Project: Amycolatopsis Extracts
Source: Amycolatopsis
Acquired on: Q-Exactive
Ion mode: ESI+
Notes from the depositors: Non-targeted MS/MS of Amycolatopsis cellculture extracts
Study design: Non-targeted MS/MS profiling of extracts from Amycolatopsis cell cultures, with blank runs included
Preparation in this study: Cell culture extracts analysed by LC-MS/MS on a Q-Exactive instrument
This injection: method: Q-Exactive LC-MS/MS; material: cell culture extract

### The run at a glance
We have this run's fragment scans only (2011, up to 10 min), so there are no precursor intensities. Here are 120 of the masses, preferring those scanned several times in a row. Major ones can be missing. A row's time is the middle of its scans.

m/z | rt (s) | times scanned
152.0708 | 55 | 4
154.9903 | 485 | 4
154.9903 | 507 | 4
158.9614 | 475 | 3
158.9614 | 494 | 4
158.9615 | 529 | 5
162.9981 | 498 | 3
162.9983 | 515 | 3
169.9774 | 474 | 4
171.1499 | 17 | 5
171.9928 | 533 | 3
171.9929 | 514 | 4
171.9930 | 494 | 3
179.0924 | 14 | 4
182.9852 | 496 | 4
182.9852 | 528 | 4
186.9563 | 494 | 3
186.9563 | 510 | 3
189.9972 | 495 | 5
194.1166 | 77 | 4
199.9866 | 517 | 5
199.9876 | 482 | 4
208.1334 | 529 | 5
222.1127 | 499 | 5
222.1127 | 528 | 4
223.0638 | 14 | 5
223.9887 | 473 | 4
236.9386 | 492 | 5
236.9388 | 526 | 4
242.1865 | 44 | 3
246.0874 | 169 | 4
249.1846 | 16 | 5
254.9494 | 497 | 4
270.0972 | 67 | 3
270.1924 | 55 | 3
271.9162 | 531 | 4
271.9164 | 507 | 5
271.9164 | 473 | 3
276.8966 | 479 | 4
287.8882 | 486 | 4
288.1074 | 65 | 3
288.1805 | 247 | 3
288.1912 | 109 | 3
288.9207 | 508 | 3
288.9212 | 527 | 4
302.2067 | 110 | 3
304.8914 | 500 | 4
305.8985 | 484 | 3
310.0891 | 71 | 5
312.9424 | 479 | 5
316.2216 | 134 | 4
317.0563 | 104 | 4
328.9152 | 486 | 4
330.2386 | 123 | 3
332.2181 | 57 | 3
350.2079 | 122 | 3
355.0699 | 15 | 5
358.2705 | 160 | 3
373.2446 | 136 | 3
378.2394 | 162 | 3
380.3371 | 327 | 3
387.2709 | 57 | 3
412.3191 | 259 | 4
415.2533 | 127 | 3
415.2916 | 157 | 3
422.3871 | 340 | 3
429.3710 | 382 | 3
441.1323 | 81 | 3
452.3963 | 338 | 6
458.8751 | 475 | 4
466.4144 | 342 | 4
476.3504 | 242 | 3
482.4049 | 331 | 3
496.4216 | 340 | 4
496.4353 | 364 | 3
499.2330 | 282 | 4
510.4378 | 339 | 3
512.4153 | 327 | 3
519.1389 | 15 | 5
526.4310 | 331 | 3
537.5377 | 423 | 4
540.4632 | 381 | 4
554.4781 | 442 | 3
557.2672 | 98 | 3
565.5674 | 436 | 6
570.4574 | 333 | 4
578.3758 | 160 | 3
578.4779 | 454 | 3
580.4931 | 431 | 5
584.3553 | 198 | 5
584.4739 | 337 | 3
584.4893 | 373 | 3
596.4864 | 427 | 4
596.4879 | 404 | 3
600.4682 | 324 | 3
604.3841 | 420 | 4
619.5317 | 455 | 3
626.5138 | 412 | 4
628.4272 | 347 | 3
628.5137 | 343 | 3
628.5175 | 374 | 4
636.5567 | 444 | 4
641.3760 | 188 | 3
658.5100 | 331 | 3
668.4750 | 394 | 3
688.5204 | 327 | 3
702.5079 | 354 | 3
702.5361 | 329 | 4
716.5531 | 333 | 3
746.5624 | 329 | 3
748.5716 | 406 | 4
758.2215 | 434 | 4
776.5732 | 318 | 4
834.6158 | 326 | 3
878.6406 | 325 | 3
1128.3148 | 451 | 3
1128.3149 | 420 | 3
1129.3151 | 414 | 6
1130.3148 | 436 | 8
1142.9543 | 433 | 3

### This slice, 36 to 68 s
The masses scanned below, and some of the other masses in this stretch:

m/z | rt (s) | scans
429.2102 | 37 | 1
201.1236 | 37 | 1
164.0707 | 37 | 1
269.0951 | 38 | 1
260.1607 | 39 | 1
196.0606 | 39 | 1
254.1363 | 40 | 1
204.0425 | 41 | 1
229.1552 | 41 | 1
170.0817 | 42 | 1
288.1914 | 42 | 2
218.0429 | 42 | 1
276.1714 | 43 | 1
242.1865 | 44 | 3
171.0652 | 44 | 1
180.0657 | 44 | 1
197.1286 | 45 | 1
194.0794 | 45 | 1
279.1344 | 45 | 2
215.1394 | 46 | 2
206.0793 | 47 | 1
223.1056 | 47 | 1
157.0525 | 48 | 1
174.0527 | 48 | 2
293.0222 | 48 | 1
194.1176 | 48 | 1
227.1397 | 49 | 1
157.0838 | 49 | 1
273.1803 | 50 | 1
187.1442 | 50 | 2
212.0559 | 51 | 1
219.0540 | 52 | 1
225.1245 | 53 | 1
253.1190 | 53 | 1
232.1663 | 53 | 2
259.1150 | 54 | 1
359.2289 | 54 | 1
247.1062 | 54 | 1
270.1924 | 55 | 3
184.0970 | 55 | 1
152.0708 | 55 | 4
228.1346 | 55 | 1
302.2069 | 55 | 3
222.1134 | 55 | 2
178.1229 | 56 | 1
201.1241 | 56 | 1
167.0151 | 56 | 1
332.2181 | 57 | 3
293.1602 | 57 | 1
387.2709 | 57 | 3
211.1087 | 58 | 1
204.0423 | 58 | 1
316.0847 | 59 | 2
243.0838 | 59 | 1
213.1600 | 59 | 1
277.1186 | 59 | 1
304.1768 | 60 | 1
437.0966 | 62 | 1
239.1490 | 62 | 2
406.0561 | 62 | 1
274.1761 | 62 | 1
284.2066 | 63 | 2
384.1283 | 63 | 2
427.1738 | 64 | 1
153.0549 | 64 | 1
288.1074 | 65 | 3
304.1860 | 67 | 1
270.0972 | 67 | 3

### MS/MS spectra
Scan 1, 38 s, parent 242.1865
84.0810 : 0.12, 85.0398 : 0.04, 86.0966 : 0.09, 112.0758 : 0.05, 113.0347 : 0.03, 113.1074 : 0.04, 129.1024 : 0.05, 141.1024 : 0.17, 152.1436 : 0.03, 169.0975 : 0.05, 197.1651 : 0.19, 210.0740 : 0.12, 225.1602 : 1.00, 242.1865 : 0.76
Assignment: Likely formula C12H23N3O2 ([M+H]+, ion C12H24N3O2+).
Possible structures for C12H23N3O2 [M+H]+ (probability): 3-(4-aminobutyl)-6-(2-methylpropyl)piperazine-2,5-dione, CC(C)CC1NC(=O)C(CCCCN)NC1=O (40%) | 3-(4-aminobutyl)-6-[(2S)-butan-2-yl]piperazine-2,5-dione, CCC(C)C1NC(=O)C(CCCCN)NC1=O (in silico) (10%) | other (50%)
Fragment ions: 84.0810 C5H10N+ | 86.0966 C5H12N+ | 112.0758 C6H10NO+ | 113.1074 C6H13N2+ | 129.1024 C6H13N2O+ | 141.1024 C7H13N2O+ | 169.0975 C8H13N2O2+ (C4H11N lost) | 197.1651 C11H21N2O+ (CH3NO lost) | 225.1602 C12H21N2O2+ (NH3 lost) | 242.1865 C12H24N3O2+ precursor

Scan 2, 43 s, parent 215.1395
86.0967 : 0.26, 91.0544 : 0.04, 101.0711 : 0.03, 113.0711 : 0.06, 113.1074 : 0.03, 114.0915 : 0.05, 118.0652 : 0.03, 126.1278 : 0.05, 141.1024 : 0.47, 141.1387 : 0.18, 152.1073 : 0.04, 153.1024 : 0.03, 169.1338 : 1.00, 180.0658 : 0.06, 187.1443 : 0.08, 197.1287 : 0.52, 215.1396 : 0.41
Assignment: Ion formula C10H19N2O3+; adduct and structure open.
Fragment ions: 86.0967 C5H12N+ | 91.0544 C7H7+ | 113.0711 C5H9N2O+ | 114.0915 C6H12NO+ | 126.1278 C8H16N+ (C2H3NO3 lost) | 141.1024 C7H13N2O+ (C3H6O2 lost) | 141.1387 C8H17N2+ (C2H2O3 lost) | 169.1338 C9H17N2O+ (CH2O2 lost) | 187.1443 C9H19N2O2+ (CO lost) | 197.1287 C10H17N2O2+ (H2O lost) | 215.1396 C10H19N2O3+ precursor

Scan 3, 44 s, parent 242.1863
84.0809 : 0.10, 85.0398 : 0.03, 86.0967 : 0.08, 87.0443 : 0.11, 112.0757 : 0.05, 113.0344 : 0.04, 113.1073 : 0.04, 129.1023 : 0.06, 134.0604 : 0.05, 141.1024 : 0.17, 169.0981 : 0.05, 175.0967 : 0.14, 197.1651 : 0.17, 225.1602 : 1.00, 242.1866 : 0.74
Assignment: Likely formula C12H23N3O2 ([M+H]+, ion C12H24N3O2+).
Possible structures for C12H23N3O2 [M+H]+ (probability): 3-(4-aminobutyl)-6-(2-methylpropyl)piperazine-2,5-dione, CC(C)CC1NC(=O)C(CCCCN)NC1=O (40%) | 3-(4-aminobutyl)-6-[(2S)-butan-2-yl]piperazine-2,5-dione, CCC(C)C1NC(=O)C(CCCCN)NC1=O (in silico) (10%) | other (50%)
Fragment ions: 84.0809 C5H10N+ | 86.0967 C5H12N+ | 87.0443 C4H7O2+ | 112.0757 C6H10NO+ | 113.0344 C4H5N2O2+ | 129.1023 C6H13N2O+ | 141.1024 C7H13N2O+ | 169.0981 C8H13N2O2+ (C4H11N lost) | 197.1651 C11H21N2O+ (CH3NO lost) | 225.1602 C12H21N2O2+ (NH3 lost) | 242.1866 C12H24N3O2+ precursor

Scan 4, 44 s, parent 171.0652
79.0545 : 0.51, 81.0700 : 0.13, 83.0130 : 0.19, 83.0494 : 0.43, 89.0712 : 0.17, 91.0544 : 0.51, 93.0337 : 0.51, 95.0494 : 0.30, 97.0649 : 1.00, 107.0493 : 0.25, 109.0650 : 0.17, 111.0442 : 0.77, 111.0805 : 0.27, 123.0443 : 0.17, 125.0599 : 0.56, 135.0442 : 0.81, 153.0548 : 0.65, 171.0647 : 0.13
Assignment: Likely formula C8H10O4 ([M+H]+, ion C8H11O4+).
Fragment ions: 79.0545 C6H7+ (C2H4O4 lost) | 81.0700 C6H9+ (C2H2O4 lost) | 83.0130 C4H3O2+ (C4H8O2 lost) | 83.0494 C5H7O+ (C3H4O3 lost) | 91.0544 C7H7+ (CH4O4 lost) | 93.0337 C6H5O+ (C2H6O3 lost) | 95.0494 C6H7O+ (C2H4O3 lost) | 97.0649 C6H9O+ (C2H2O3 lost) | 107.0493 C7H7O+ (CH2O2 + H2O lost) | 109.0650 C7H9O+ (CH2O3 lost) | 111.0442 C6H7O2+ (C2H4O2 lost) | 123.0443 C7H7O2+ (CH4O2 lost) | 125.0599 C7H9O2+ (CH2O2 lost) | 135.0442 C8H7O2+ (2 H2O lost) | 153.0548 C8H9O3+ (H2O lost) | 171.0647 C8H11O4+ precursor

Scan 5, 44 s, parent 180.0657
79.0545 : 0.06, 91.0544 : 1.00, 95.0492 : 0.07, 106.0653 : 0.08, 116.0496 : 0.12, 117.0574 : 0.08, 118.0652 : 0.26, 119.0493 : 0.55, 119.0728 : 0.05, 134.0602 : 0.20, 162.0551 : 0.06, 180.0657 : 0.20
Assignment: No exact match. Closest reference: 5-hydroxyindole-3-acetic acid, O=C(O)Cc1c[nH]c2ccc(O)cc12 ([M+H]+ 192.0655), shifted by -12.0000 (-C). Ion C9H10NO3+, neutral C9H9NO3. Treat the relationship as a lead only.
Fragment ions: 79.0545 C6H7+ | 91.0544 C7H7+ (C2H3NO3 lost) | 106.0653 C7H8N+ (C2H2O3 lost) | 116.0496 C8H6N+ (CH2O2 + H2O lost) | 118.0652 C8H8N+ (CH2O3 lost) | 119.0493 C8H7O+ (CH3NO2 lost) | 134.0602 C8H8NO+ (CH2O2 lost) | 180.0657 C9H10NO3+ precursor

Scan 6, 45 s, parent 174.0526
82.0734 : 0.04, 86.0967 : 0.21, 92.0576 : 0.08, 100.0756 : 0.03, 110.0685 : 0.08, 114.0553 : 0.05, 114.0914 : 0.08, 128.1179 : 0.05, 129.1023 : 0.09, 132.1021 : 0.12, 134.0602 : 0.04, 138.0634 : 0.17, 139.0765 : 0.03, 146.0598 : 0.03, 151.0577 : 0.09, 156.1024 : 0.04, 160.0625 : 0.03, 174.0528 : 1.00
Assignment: Best ion formula, uncertain: C8H9NNaO2+. Another ion of the same compound would help confirm this.

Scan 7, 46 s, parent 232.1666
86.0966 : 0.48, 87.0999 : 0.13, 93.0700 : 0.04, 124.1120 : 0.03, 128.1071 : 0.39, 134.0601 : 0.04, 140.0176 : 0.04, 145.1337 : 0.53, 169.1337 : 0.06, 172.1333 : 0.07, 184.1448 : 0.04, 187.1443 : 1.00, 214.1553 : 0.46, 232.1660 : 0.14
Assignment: Best ion formula, uncertain: C10H22N3O3+. The call may need more than this one scan.
Fragment ions: 86.0966 C5H12N+ | 128.1071 C7H14NO+ | 145.1337 C7H17N2O+ (C3H5NO2 lost) | 169.1337 C9H17N2O+ (CH5NO2 lost) | 172.1333 C9H18NO2+ (CH4N2O lost) | 187.1443 C9H19N2O2+ (CH3NO lost) | 214.1553 C10H20N3O2+ (H2O lost) | 232.1660 C10H22N3O3+ precursor

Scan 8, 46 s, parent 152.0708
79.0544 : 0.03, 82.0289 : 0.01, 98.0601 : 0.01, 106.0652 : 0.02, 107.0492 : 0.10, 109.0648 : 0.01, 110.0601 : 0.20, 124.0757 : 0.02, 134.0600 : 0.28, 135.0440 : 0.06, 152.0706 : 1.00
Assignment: Ion formula C8H10NO2+; adduct and structure open.
Fragment ions: 79.0544 C6H7+ (C2H3NO2 lost) | 98.0601 C5H8NO+ (C3H2O lost) | 106.0652 C7H8N+ (CH2O2 lost) | 107.0492 C7H7O+ (CH3NO lost) | 109.0648 C7H9O+ (HNCO lost) | 110.0601 C6H8NO+ (C2H2O lost) | 124.0757 C7H10NO+ (CO lost) | 134.0600 C8H8NO+ (H2O lost) | 135.0440 C8H7O2+ (NH3 lost) | 152.0706 C8H10NO2+ precursor

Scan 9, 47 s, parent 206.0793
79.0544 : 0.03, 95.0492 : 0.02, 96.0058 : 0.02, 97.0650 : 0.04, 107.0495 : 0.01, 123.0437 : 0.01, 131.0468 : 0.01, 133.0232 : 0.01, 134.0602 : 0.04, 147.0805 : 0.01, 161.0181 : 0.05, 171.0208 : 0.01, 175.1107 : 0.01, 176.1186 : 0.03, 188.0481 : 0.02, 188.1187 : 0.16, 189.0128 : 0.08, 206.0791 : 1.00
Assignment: Best ion formula, uncertain: C9H13NNaO3+. Another ion of the same compound would help confirm this.

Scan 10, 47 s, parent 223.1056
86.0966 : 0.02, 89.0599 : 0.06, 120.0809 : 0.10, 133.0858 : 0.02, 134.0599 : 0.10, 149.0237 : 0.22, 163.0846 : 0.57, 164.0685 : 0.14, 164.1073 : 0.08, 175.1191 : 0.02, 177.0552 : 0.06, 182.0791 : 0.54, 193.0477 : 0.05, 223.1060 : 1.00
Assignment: Best ion formula, uncertain: C9H16N2NaO3+.
Fragment ions: 89.0599 C4H9O2+ | 120.0809 C8H10N+ | 134.0599 C8H8NO+ | 163.0846 C7H12N2NaO+ (C2H4O2 lost) | 164.0685 C7H11NNaO2+ (C2H5NO lost) | 182.0791 C7H13NNaO3+ (C2H3N lost) | 223.1060 C9H16N2NaO3+ precursor

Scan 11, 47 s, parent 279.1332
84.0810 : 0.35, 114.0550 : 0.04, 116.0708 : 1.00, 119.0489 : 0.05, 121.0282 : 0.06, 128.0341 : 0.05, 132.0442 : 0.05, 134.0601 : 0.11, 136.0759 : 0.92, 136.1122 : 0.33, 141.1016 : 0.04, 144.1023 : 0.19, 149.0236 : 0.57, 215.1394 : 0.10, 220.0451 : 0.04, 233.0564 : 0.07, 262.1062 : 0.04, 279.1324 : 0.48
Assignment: Likely formula C14H18N2O4 ([M+H]+, ion C14H19N2O4+).
Fragment ions: 84.0810 C5H10N+ | 114.0550 C5H8NO2+ | 116.0708 C5H10NO2+ | 119.0489 C8H7O+ | 121.0282 C7H5O2+ | 128.0341 C5H6NO3+ | 132.0442 C8H6NO+ | 134.0601 C8H8NO+ | 136.0759 C8H10NO+ | 136.1122 C9H14N+ | 144.1023 C7H14NO2+ | 149.0236 C8H5O3+ | 262.1062 C14H16NO4+ (NH3 lost) | 279.1324 C14H19N2O4+ precursor

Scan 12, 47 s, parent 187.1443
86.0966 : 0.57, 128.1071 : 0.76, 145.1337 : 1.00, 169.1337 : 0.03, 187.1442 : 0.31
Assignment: Ion formula C9H19N2O2+; adduct and structure open. Possibly formed in the source.
Fragment ions: 86.0966 C5H12N+ | 128.1071 C7H14NO+ (C2H5NO lost) | 145.1337 C7H17N2O+ (C2H2O lost) | 187.1442 C9H19N2O2+ precursor

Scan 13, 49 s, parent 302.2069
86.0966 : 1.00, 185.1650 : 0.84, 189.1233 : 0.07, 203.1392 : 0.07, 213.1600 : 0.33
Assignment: Likely formula C14H27N3O4 ([M+H]+, ion C14H28N3O4+).
Fragment ions: 86.0966 C5H12N+ | 185.1650 C10H21N2O+ | 189.1233 C8H17N2O3+ | 203.1392 C9H19N2O3+ (C5H9NO lost) | 213.1600 C11H21N2O2+ (C3H7NO2 lost)

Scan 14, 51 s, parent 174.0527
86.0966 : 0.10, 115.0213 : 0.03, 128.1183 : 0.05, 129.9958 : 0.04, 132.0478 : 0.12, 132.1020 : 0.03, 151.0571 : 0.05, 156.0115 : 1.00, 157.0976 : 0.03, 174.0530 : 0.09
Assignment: Ion formula C8H9NNaO2+; adduct and structure open. Another ion of the same compound would help confirm this. Much of the strong signal is not assigned to this ion.

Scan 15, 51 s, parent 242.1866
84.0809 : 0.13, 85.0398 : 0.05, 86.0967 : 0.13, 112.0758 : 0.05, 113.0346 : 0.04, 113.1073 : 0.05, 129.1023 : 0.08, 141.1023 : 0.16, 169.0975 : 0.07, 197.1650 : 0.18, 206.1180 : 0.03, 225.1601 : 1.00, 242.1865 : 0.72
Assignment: Likely formula C12H23N3O2 ([M+H]+, ion C12H24N3O2+).
Possible structures for C12H23N3O2 [M+H]+ (probability): 3-(4-aminobutyl)-6-(2-methylpropyl)piperazine-2,5-dione, CC(C)CC1NC(=O)C(CCCCN)NC1=O (40%) | 3-(4-aminobutyl)-6-[(2S)-butan-2-yl]piperazine-2,5-dione, CCC(C)C1NC(=O)C(CCCCN)NC1=O (in silico) (10%) | other (50%)
Fragment ions: 84.0809 C5H10N+ | 85.0398 C3H5N2O+ | 86.0967 C5H12N+ | 112.0758 C6H10NO+ | 113.0346 C4H5N2O2+ | 113.1073 C6H13N2+ | 129.1023 C6H13N2O+ | 141.1023 C7H13N2O+ | 169.0975 C8H13N2O2+ (C4H11N lost) | 197.1650 C11H21N2O+ (CH3NO lost) | 225.1601 C12H21N2O2+ (NH3 lost) | 242.1865 C12H24N3O2+ precursor

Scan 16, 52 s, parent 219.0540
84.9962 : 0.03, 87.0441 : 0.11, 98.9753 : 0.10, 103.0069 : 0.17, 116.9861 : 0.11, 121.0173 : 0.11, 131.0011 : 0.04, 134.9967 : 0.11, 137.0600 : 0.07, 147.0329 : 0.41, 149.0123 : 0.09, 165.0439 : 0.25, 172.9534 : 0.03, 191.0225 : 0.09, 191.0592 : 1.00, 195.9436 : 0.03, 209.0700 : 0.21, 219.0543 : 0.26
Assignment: Reads as calcium adduct ion (CaC7H15O5+).

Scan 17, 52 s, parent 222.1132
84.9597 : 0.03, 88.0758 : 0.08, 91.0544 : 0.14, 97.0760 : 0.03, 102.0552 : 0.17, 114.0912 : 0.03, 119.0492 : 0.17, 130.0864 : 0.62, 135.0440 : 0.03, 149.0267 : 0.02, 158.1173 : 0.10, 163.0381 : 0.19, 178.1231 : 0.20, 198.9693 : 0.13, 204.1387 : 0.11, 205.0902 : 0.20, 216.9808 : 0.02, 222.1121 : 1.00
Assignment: Best ion formula, uncertain: C12H16NO3+. This scan alone may not settle the call.
Fragment ions: 88.0758 C4H10NO+ | 91.0544 C7H7+ | 102.0552 C4H8NO2+ | 114.0912 C6H12NO+ | 119.0492 C8H7O+ | 130.0864 C6H12NO2+ (C6H4O lost) | 135.0440 C8H7O2+ (C4H9NO lost) | 163.0381 C9H7O3+ (C3H9N lost) | 178.1231 C11H16NO+ (CO2 lost) | 222.1121 C12H16NO3+ precursor

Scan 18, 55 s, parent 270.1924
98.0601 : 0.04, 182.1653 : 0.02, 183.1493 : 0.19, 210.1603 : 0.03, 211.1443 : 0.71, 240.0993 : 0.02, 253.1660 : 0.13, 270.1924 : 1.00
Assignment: Ion formula C12H24N5O2+; adduct and structure open. Likely class: Carboxylic acids and derivatives.
Fragment ions: 98.0601 C5H8NO+ | 183.1493 C10H19N2O+ (C2H5N3O lost) | 211.1443 C11H19N2O2+ (CH5N3 lost) | 253.1660 C12H21N4O2+ (NH3 lost) | 270.1924 C12H24N5O2+ precursor

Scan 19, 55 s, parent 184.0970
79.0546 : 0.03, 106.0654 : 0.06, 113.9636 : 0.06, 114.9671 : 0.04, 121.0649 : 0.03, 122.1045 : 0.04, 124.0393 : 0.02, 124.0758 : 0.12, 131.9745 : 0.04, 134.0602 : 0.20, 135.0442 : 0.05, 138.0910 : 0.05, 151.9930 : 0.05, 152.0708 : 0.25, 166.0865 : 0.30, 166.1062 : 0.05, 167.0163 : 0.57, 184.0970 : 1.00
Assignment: Likely formula C9H13NO3 ([M+H]+, ion C9H14NO3+).
Fragment ions: 79.0546 C6H7+ | 106.0654 C7H8N+ (C2H6O3 lost) | 121.0649 C8H9O+ (CH5NO2 lost) | 124.0393 C6H6NO2+ (C3H8O lost) | 124.0758 C7H10NO+ (C2H4O2 lost) | 134.0602 C8H8NO+ | 135.0442 C8H7O2+ | 138.0910 C8H12NO+ (CH2O2 lost) | 152.0708 C8H10NO2+ (CH4O lost) | 166.0865 C9H12NO2+ (H2O lost) | 184.0970 C9H14NO3+ precursor

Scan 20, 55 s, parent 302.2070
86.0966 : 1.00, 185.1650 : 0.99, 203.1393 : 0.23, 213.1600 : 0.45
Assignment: Likely formula C14H27N3O4 ([M+H]+, ion C14H28N3O4+). Likely class: Polypeptides.
Fragment ions: 86.0966 C5H12N+ | 185.1650 C10H21N2O+ | 203.1393 C9H19N2O3+ (C5H9NO lost) | 213.1600 C11H21N2O2+ (C3H7NO2 lost)

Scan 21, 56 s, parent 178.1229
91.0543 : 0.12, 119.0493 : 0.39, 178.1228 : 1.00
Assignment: Ion formula C11H16NO+; adduct and structure open.
Fragment ions: 91.0543 C7H7+ (C4H9NO lost) | 119.0493 C8H7O+ (C3H9N lost) | 178.1228 C11H16NO+ precursor

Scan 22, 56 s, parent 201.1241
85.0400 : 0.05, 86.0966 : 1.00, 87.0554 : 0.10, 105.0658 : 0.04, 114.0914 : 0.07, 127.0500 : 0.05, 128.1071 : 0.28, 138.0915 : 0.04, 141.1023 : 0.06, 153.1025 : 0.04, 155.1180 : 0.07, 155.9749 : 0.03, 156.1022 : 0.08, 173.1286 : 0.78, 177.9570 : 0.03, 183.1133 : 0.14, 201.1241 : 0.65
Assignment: Likely formula C9H16N2O3 ([M+H]+, ion C9H17N2O3+).
Fragment ions: 85.0400 C3H5N2O+ | 86.0966 C5H12N+ | 87.0554 C3H7N2O+ | 114.0914 C6H12NO+ (C3H5NO2 lost) | 127.0500 C5H7N2O2+ (C4H10O lost) | 128.1071 C7H14NO+ (C2H3NO2 lost) | 138.0915 C8H12NO+ (CH5NO2 lost) | 141.1023 C7H13N2O+ (C2H4O2 lost) | 153.1025 C8H13N2O+ (CH4O2 lost) | 155.1180 C8H15N2O+ (CH2O2 lost) | 156.1022 C8H14NO2+ (CH3NO lost) | 173.1286 C8H17N2O2+ (CO lost) | 183.1133 C9H15N2O2+ (H2O lost) | 201.1241 C9H17N2O3+ precursor

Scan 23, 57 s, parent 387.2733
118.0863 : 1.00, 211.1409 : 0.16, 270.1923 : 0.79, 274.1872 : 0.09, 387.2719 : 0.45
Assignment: Best ion formula, uncertain: C17H35N6O4+.
Fragment ions: 118.0863 C5H12NO2+ | 211.1409 C6H19N4O4+ | 270.1923 C12H24N5O2+ | 274.1872 C11H24N5O3+ | 387.2719 C17H35N6O4+ precursor

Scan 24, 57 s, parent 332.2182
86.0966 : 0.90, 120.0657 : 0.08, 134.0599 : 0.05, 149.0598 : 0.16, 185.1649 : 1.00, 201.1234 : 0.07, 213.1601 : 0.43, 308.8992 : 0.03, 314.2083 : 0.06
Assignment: Tentatively Leu-Val-Thr, CC(C)CC(N)C(=O)NC(C(=O)NC(C(=O)O)C(C)O)C(C)C or a related isomer (C15H29N3O5, [M+H]+).
Possible structures for C15H29N3O5 [M+H]+ (probability): Leu-Val-Thr, CC(C)CC(N)C(=O)NC(C(=O)NC(C(=O)O)C(C)O)C(C)C (9%) | Val-Leu-Thr, CC(C)CC(NC(=O)C(N)C(C)C)C(=O)NC(C(=O)O)C(C)O (5%) | Ile-Val-Thr, CCC(C)C(N)C(=O)NC(C(=O)NC(C(=O)O)C(C)O)C(C)C (4%) | other (82%)
Fragment ions: 86.0966 C5H12N+ | 120.0657 C4H10NO3+ | 134.0599 C8H8NO+ | 149.0598 C9H9O2+ | 185.1649 C10H21N2O+ | 201.1234 C9H17N2O3+ | 213.1601 C11H21N2O2+ | 314.2083 C15H28N3O4+ (H2O lost)

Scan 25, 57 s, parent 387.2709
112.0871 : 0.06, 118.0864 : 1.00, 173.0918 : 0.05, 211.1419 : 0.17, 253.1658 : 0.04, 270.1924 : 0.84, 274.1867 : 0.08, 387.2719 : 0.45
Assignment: Best ion formula, uncertain: C17H35N6O4+.
Fragment ions: 112.0871 C5H10N3+ | 118.0864 C5H12NO2+ | 173.0918 C7H13N2O3+ | 211.1419 C9H17N5O+• | 253.1658 C12H21N4O2+ | 270.1924 C12H24N5O2+ | 274.1867 C11H24N5O3+ | 387.2719 C17H35N6O4+ precursor

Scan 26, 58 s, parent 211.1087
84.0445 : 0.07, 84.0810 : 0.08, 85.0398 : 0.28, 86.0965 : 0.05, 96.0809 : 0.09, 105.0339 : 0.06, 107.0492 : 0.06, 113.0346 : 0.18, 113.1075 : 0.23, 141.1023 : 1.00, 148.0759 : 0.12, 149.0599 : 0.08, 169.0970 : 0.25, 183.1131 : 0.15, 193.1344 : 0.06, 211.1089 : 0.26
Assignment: Ion formula C10H15N2O3+; adduct and structure open.
Possible structures for C10H14N2O3 [M+H]+ (probability): 1-acetyl-3-(2-methylpropylidene)piperazine-2,5-dione, CC(=O)N1CC(=O)NC(=CC(C)C)C1=O (15%) | other (85%)
Fragment ions: 84.0445 C4H6NO+ | 84.0810 C5H10N+ | 85.0398 C3H5N2O+ | 86.0965 C5H12N+ | 96.0809 C6H10N+ | 105.0339 C7H5O+ | 107.0492 C7H7O+ | 113.0346 C4H5N2O2+ (C6H10O lost) | 113.1075 C6H13N2+ (C4H2O3 lost) | 141.1023 C7H13N2O+ (C3H2O2 lost) | 148.0759 C9H10NO+ (CH5NO2 lost) | 149.0599 C9H9O2+ (CH6N2O lost) | 169.0970 C8H13N2O2+ (C2H2O lost) | 183.1131 C9H15N2O2+ (CO lost) | 211.1089 C10H15N2O3+ precursor

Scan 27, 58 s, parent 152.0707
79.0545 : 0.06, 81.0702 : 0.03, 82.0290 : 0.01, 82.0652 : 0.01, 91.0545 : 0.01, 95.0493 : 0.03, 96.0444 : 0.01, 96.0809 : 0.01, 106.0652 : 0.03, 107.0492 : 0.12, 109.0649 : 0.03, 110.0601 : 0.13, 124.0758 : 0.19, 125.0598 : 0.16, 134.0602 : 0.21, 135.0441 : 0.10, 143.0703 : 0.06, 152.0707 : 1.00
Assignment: Ion formula C8H10NO2+; adduct and structure open.
Fragment ions: 79.0545 C6H7+ (C2H3NO2 lost) | 81.0702 C6H9+ (C2HNO2 lost) | 82.0290 C4H4NO+ (C4H6O lost) | 82.0652 C5H8N+ (C3H2O2 lost) | 91.0545 C7H7+ (CH3NO2 lost) | 95.0493 C6H7O+ (C2H3NO lost) | 96.0444 C5H6NO+ (C3H4O lost) | 96.0809 C6H10N+ (C2O2 lost) | 106.0652 C7H8N+ (CH2O2 lost) | 107.0492 C7H7O+ (CH3NO lost) | 109.0649 C7H9O+ (HNCO lost) | 110.0601 C6H8NO+ (C2H2O lost) | 124.0758 C7H10NO+ (CO lost) | 125.0598 C7H9O2+ (HCN lost) | 134.0602 C8H8NO+ (H2O lost) | 135.0441 C8H7O2+ (NH3 lost) | 152.0707 C8H10NO2+ precursor

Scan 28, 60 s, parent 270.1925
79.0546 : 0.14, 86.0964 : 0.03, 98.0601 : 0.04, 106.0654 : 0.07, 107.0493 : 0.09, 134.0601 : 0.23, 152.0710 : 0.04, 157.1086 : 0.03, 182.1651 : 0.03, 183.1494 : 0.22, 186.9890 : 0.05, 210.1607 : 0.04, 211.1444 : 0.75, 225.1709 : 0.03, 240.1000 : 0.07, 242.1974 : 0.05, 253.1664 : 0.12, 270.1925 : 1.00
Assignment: Best ion formula, uncertain: C12H24N5O2+.
Fragment ions: 79.0546 C6H7+ | 98.0601 C5H8NO+ | 106.0654 C7H8N+ | 107.0493 C7H7O+ | 134.0601 C8H8NO+ | 152.0710 C8H10NO2+ | 183.1494 C10H19N2O+ (C2H5N3O lost) | 210.1607 C11H20N3O+ (CH4N2O lost) | 211.1444 C11H19N2O2+ (CH5N3 lost) | 242.1974 C11H24N5O+ (CO lost) | 253.1664 C12H21N4O2+ (NH3 lost) | 270.1925 C12H24N5O2+ precursor

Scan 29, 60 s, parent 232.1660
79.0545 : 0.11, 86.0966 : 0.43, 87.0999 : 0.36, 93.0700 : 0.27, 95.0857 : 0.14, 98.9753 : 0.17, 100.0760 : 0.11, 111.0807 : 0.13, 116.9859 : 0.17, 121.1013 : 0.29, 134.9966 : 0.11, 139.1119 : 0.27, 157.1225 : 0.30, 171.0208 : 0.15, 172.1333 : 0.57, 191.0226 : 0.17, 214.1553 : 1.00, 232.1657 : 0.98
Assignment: Best ion formula, uncertain: C10H22N3O3+.
Fragment ions: 79.0545 C6H7+ | 86.0966 C5H12N+ | 93.0700 C7H9+ | 95.0857 C7H11+ | 100.0760 C5H10NO+ | 111.0807 C7H11O+ | 121.1013 C9H13+ | 139.1119 C9H15O+ (CH7N3O2 lost) | 157.1225 C9H17O2+ (CH5N3O lost) | 172.1333 C9H18NO2+ (CH4N2O lost) | 214.1553 C10H20N3O2+ (H2O lost) | 232.1657 C10H22N3O3+ precursor

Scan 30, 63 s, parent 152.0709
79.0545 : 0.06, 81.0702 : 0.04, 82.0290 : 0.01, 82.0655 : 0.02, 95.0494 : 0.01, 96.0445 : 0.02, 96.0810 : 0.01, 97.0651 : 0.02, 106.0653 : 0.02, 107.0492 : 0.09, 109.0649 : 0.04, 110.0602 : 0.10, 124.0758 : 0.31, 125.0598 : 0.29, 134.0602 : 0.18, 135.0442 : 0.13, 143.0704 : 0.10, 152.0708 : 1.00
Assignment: Ion formula C8H10NO2+; adduct and structure open.
Fragment ions: 79.0545 C6H7+ (C2H3NO2 lost) | 81.0702 C6H9+ (C2HNO2 lost) | 82.0655 C5H8N+ (C3H2O2 lost) | 96.0445 C5H6NO+ (C3H4O lost) | 97.0651 C6H9O+ (C2HNO lost) | 106.0653 C7H8N+ (CH2O2 lost) | 107.0492 C7H7O+ (CH3NO lost) | 109.0649 C7H9O+ (HNCO lost) | 110.0602 C6H8NO+ (C2H2O lost) | 124.0758 C7H10NO+ (CO lost) | 125.0598 C7H9O2+ (HCN lost) | 134.0602 C8H8NO+ (H2O lost) | 135.0442 C8H7O2+ (NH3 lost) | 152.0708 C8H10NO2+ precursor

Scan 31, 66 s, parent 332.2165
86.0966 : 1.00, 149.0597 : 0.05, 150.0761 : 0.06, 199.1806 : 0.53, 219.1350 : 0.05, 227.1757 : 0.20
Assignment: Likely formula C15H29N3O5 ([M+H]+, ion C15H30N3O5+).
Possible structures for C15H29N3O5 [M+H]+ (probability): Ile-Ile-Ser, CCC(C)C(N)C(=O)NC(C(=O)NC(CO)C(=O)O)C(C)CC (9%) | Ile-Leu-Ser, CCC(C)C(N)C(=O)NC(CC(C)C)C(=O)NC(CO)C(=O)O (8%) | Leu-Ile-Ser, CCC(C)C(NC(=O)C(N)CC(C)C)C(=O)NC(CO)C(=O)O (7%) | Leu-Leu-Ser, CC(C)CC(N)C(=O)NC(CC(C)C)C(=O)NC(CO)C(=O)O (5%) | other (71%)
Fragment ions: 86.0966 C5H12N+ | 149.0597 C9H9O2+ | 150.0761 C5H12NO4+ | 199.1806 C11H23N2O+ | 219.1350 C9H19N2O4+ | 227.1757 C12H23N2O2+

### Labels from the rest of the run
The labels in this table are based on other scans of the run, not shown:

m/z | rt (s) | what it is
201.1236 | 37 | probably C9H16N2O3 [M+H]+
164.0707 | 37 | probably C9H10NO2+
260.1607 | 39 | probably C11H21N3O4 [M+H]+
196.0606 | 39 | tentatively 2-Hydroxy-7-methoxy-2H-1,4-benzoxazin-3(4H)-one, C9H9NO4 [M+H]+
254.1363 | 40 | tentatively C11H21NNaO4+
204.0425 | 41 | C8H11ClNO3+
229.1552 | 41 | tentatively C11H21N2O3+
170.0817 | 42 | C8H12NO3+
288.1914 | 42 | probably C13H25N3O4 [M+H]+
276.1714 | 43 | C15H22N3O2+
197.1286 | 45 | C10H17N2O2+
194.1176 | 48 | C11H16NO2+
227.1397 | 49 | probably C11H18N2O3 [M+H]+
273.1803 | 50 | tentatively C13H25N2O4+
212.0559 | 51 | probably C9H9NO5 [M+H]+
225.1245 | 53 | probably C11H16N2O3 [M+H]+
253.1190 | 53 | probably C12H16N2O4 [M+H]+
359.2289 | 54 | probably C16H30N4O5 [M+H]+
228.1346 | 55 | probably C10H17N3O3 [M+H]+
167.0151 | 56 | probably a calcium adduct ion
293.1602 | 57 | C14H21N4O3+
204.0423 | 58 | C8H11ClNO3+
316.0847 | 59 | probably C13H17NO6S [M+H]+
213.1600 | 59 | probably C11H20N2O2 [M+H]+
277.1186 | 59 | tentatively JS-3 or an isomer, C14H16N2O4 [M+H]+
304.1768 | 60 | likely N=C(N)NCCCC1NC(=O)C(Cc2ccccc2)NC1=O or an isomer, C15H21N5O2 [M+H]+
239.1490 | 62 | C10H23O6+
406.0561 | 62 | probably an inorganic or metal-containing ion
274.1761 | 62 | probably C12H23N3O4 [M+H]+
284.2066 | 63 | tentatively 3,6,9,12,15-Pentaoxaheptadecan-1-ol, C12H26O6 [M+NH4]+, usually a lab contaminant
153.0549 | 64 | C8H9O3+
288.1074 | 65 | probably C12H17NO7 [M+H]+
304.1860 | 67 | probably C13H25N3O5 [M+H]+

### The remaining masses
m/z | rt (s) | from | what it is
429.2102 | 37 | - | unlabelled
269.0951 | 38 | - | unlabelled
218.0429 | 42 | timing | probably [M+Na]+ of the molecule that gives 196.0606 (C9H9NO4)
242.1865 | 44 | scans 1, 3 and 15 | probably C12H23N3O2 [M+H]+
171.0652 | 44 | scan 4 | probably C8H10O4 [M+H]+
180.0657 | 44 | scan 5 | probably C9H9NO3 [M+H]+
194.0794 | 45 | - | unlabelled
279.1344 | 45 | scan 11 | probably C14H18N2O4 [M+H]+
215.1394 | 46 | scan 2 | C10H19N2O3+
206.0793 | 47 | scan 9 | tentatively C9H13NNaO3+
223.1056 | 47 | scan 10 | tentatively C9H16N2NaO3+
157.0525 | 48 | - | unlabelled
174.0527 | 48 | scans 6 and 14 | tentatively C8H9NNaO2+
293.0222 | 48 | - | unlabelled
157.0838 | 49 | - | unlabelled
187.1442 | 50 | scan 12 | C9H19N2O2+
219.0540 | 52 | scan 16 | probably a calcium adduct ion
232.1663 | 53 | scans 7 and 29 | tentatively C10H22N3O3+
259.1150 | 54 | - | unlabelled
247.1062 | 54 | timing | probably [M+Na]+ of the molecule that gives 225.1245 (C11H16N2O3)
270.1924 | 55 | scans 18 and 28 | C12H24N5O2+
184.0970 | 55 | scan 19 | probably C9H13NO3 [M+H]+
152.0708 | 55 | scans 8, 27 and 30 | C8H10NO2+
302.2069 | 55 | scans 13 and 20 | probably C14H27N3O4 [M+H]+
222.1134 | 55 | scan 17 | tentatively C12H16NO3+
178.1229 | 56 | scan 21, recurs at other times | C11H16NO+ (perhaps background, or a peak's tail)
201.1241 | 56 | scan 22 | probably C9H16N2O3 [M+H]+
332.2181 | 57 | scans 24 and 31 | tentatively Leu-Val-Thr or an isomer, C15H29N3O5 [M+H]+
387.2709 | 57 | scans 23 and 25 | tentatively C17H35N6O4+
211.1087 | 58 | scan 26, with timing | probably [M+H-NH3]+ of the molecule that gives 228.1346 (C10H17N3O3)
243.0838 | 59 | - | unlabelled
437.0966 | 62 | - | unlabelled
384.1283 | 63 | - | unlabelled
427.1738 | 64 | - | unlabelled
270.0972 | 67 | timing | probably [M+H-H2O]+ of the molecule that gives 288.1074 (C12H17NO7)

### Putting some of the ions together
- At 39 s, 2 masses probably come from one molecule, tentatively 2-Hydroxy-7-methoxy-2H-1,4-benzoxazin-3(4H)-one (C9H9NO4): 196.0606 [M+H]+ and 218.0429 [M+Na]+.
- At 53 s, 2 masses probably come from one molecule, C11H16N2O3: 225.1245 [M+H]+ and 247.1062 [M+Na]+.
- At 55 s, 2 masses probably come from one molecule, C10H17N3O3: 228.1346 [M+H]+ and 211.1087 [M+H-NH3]+.
- At 65 s, 2 masses probably come from one molecule, C12H17NO7: 288.1074 [M+H]+ and 270.0972 [M+H-H2O]+.